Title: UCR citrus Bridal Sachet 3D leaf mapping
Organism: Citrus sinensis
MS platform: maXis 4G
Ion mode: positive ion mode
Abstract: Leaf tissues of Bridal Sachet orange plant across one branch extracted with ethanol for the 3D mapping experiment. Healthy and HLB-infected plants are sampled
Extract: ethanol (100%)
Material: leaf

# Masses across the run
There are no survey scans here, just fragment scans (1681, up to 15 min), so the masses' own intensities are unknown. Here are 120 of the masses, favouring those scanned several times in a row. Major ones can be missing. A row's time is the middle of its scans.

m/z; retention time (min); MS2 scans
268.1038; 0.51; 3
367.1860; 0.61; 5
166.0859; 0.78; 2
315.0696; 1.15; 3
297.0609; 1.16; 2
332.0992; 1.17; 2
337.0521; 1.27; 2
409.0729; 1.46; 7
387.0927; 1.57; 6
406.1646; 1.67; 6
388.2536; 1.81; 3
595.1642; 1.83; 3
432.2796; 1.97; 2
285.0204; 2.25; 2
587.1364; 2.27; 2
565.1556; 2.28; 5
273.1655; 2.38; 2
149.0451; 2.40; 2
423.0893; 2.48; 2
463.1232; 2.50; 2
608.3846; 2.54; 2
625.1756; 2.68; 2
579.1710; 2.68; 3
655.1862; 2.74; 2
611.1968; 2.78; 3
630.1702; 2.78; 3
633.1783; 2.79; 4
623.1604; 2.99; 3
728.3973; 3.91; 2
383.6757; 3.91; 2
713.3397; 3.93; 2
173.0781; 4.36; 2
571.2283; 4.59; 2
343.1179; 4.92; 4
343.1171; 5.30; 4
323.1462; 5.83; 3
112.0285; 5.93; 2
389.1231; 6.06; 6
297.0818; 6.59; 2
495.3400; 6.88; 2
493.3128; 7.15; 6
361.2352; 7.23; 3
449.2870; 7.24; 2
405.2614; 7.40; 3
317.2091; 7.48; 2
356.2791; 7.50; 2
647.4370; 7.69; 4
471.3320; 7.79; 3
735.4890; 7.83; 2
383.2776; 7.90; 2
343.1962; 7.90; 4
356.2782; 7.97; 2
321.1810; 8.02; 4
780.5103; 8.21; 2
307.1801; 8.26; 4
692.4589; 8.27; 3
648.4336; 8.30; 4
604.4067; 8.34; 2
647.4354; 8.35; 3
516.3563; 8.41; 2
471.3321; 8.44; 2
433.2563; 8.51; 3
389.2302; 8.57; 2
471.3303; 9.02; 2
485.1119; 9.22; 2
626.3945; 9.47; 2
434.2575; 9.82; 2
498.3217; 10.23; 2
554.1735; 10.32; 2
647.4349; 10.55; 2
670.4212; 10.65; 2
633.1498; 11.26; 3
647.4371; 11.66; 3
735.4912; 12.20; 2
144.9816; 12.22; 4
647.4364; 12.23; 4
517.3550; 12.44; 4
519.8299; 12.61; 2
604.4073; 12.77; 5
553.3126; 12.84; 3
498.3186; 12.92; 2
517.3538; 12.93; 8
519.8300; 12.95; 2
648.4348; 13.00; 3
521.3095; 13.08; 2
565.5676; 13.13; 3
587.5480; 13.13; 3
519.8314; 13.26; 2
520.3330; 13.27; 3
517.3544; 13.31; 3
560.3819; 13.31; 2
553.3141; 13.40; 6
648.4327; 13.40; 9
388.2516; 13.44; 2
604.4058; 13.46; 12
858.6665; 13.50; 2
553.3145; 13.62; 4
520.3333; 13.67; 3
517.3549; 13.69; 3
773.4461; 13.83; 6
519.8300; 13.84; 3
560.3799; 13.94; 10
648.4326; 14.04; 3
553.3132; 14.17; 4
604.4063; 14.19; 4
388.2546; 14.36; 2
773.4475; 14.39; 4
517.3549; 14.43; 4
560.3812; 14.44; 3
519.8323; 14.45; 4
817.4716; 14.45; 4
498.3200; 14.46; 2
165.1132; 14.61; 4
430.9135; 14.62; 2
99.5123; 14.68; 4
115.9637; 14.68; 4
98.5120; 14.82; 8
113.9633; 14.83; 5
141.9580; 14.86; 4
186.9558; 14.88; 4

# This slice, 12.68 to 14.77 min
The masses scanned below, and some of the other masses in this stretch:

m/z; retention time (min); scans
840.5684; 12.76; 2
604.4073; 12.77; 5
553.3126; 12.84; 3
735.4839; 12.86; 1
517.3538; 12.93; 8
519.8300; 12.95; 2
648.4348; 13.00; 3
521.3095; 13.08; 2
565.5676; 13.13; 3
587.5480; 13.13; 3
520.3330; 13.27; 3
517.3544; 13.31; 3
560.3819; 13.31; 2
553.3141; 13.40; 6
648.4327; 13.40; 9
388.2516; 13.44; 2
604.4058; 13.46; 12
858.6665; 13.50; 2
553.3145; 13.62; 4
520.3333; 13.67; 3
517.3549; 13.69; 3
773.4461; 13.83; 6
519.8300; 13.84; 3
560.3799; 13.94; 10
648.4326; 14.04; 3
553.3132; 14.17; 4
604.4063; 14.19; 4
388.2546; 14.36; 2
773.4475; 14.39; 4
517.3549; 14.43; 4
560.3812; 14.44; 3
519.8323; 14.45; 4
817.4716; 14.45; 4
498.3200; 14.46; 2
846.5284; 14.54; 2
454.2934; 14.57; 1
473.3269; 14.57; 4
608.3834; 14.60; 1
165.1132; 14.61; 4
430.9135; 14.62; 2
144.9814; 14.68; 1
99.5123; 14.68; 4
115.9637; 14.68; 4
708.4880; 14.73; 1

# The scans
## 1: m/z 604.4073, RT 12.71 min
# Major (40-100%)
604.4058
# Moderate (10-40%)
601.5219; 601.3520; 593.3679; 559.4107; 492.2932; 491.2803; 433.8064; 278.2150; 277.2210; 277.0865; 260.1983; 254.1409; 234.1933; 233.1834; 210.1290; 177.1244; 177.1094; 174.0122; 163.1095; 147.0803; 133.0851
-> Ion formula probably C32H59O10+. The selected precursor is its M+1 isotope peak.

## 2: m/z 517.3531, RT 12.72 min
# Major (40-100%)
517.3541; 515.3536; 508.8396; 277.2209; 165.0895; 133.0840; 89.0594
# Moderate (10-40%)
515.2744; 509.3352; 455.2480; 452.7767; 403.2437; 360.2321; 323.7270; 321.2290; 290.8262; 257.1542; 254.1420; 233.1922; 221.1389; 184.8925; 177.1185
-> Ion formula probably C28H51O8+. The selected precursor is its M+2 isotope peak.

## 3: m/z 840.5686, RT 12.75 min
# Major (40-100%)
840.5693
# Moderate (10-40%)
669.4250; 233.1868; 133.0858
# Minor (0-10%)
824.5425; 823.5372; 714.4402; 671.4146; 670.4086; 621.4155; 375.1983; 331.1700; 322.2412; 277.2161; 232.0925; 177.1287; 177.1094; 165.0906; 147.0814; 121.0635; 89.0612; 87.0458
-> The ion is C42H82NO15+. A better scan would help confirm this. Estimated probability 0.92.
Peak assignments: m/z 840.5693 precursor | m/z 823.5372 C42H79O15+ loss of NH3 | m/z 621.4155 C32H61O11+ | m/z 375.1983 C18H31O8+ | m/z 331.1700 C23H23O2+ | m/z 277.2161 C18H29O2+ | m/z 165.0906 C10H13O2+ | m/z 147.0814 C10H11O+ | m/z 133.0858 C6H13O3+ | m/z 121.0635 C8H9O+

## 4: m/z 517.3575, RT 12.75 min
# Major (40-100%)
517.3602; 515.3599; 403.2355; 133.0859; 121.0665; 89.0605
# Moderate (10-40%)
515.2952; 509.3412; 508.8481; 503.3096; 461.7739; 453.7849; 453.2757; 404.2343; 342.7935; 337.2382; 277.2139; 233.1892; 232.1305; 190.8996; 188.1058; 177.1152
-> Ion formula probably C28H51O8+. The selected precursor is its M+2 isotope peak.

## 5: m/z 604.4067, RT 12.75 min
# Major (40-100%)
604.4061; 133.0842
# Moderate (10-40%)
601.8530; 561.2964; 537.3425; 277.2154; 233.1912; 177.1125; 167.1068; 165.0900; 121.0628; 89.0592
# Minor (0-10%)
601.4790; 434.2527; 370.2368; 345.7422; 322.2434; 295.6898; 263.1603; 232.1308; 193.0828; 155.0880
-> Ion formula probably C32H59O10+. The selected precursor is its M+1 isotope peak. Estimated probability 0.81.

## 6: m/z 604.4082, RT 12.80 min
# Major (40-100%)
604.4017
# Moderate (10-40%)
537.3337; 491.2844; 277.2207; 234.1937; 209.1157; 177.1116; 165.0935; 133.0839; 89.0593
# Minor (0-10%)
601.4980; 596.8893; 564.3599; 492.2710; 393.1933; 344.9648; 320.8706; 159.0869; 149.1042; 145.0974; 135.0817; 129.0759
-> Ion formula probably C32H59O10+. The selected precursor is its M+1 isotope peak.

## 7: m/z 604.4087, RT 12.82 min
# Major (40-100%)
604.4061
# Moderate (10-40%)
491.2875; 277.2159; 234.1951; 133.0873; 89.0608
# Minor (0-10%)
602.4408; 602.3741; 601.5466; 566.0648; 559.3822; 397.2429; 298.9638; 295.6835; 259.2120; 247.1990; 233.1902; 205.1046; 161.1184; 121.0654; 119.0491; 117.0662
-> Ion formula probably C32H59O10+. The selected precursor is its M+1 isotope peak.

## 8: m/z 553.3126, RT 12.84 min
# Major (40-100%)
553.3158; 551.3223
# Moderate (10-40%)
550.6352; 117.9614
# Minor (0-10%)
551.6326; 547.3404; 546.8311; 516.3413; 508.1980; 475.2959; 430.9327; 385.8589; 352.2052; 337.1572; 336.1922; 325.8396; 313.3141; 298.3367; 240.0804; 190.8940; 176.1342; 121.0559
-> Ion formula probably C28H50KO8+. Another ion of the same compound would help confirm this.

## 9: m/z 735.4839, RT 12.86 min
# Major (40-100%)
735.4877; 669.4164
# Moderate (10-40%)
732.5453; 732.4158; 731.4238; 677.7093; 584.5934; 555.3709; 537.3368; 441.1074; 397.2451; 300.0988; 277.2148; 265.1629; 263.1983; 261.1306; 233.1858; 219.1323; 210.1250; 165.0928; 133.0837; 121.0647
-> Ion formula probably C38H71O13+. Another ion of the same compound would help confirm this.

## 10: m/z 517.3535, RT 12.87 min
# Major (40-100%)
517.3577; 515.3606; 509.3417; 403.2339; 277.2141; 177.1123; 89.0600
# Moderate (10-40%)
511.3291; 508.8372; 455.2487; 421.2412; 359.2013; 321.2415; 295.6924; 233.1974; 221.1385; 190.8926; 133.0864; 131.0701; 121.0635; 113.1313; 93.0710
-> Small ions: 113.1313 C8H17+, 93.0710 C7H9+, 89.0600 C4H9O2+. No confident formula. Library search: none.

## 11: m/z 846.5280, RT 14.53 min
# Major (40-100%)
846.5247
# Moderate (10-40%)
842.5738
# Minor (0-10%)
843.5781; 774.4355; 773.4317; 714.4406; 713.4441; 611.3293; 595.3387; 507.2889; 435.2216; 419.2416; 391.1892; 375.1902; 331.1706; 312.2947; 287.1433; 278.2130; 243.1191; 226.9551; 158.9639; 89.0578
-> Small ions: 89.0578 C4H9O2+. No confident formula. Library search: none.

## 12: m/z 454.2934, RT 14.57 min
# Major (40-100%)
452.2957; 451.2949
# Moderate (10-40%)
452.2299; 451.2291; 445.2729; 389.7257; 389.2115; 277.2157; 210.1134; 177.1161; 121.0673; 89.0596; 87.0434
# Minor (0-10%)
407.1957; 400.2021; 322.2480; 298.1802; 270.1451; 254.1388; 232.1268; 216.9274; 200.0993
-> Small ions: 89.0596 C4H9O2+, 87.0434 C4H7O2+. No confident formula. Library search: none.

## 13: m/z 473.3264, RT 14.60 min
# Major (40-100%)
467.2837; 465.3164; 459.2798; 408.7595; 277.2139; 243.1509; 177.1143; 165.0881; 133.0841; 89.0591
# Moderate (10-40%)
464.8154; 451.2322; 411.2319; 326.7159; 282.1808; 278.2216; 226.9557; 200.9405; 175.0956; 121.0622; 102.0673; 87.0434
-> Small ions: 89.0591 C4H9O2+, 87.0434 C4H7O2+. No confident formula. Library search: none.

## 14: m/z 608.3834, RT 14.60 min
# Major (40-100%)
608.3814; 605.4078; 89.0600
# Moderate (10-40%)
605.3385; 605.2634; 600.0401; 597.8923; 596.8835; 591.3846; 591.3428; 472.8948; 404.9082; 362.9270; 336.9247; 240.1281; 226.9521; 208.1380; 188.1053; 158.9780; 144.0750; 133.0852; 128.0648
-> Ion formula probably C26H58NO14+.

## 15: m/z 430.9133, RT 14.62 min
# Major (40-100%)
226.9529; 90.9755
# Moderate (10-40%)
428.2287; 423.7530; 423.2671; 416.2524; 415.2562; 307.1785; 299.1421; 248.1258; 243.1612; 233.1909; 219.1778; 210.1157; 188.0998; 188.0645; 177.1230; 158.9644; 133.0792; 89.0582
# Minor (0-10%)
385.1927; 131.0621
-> Likely salt cluster ion. A better scan would help confirm this. Estimated probability 0.78.

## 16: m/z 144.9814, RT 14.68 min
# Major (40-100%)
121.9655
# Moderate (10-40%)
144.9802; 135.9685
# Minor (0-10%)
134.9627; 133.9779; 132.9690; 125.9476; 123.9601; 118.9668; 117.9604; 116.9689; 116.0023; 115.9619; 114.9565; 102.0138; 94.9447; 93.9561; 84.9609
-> Likely inorganic or metal-containing ion. A better scan would help confirm this. Estimated probability 0.65.

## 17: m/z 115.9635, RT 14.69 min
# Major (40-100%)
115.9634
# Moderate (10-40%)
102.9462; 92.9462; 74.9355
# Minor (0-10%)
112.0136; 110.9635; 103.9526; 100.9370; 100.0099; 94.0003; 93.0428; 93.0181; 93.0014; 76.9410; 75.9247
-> Likely inorganic or metal-containing ion. A better scan would help confirm this. Estimated probability 0.78.

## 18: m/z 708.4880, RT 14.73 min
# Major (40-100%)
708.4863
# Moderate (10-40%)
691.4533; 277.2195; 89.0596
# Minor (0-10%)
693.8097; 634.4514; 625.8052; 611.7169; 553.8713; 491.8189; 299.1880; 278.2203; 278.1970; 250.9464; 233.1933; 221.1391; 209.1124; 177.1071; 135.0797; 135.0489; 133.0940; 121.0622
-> The ion is C36H70NO12+. A better scan would help confirm this.

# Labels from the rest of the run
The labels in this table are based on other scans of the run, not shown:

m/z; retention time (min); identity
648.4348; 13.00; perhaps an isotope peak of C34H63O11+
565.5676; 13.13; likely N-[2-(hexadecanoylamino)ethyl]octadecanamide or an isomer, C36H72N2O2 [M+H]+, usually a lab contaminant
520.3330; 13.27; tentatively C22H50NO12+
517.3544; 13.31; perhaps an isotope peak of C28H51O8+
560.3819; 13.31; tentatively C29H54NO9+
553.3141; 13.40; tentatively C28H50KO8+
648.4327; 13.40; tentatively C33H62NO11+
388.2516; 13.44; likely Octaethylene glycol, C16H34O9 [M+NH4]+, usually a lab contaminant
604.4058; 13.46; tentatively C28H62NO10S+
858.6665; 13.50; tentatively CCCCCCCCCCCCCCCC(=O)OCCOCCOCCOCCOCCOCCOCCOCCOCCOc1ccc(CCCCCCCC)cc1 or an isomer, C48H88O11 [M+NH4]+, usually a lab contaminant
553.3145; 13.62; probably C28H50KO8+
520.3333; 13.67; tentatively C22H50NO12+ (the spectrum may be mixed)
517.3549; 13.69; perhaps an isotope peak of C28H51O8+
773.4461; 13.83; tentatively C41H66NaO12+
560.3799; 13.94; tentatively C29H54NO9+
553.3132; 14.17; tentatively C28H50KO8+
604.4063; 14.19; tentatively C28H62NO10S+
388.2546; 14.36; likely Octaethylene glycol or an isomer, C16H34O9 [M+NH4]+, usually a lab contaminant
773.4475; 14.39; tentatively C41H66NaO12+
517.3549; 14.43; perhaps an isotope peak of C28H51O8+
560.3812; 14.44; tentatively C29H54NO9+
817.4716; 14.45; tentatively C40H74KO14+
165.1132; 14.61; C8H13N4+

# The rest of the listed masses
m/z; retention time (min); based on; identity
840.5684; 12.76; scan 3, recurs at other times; probably C42H82NO15+ (perhaps background, or a peak's tail)
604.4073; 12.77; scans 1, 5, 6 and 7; perhaps an isotope peak of C32H59O10+
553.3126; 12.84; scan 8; tentatively C28H50KO8+
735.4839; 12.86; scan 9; tentatively C38H71O13+
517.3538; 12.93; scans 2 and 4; perhaps an isotope peak of C28H51O8+
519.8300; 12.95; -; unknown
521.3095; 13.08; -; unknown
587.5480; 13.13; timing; probably [M+Na]+ of the molecule that gives 565.5676 (likely N-[2-(hexadecanoylamino)ethyl]octadecanamide or an isomer), usually a lab contaminant
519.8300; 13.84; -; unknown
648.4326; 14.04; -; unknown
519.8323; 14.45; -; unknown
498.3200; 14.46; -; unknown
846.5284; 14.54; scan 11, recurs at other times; unknown (perhaps background, or a peak's tail)
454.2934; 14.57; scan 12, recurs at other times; unknown (perhaps background, or a peak's tail)
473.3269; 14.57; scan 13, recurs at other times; unknown (perhaps background, or a peak's tail)
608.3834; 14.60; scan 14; tentatively C26H58NO14+
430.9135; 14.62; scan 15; probably a salt cluster ion
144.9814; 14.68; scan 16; probably an inorganic or metal-containing ion
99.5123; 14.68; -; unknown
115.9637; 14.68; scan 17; probably an inorganic or metal-containing ion
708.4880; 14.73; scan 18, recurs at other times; probably C36H70NO12+ (perhaps background, or a peak's tail)

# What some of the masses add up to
- At 13.13 min, 2 masses probably come from one molecule, likely N-[2-(hexadecanoylamino)ethyl]octadecanamide or an isomer (C36H72N2O2), usually a lab contaminant: 565.5676 [M+H]+ and 587.5480 [M+Na]+.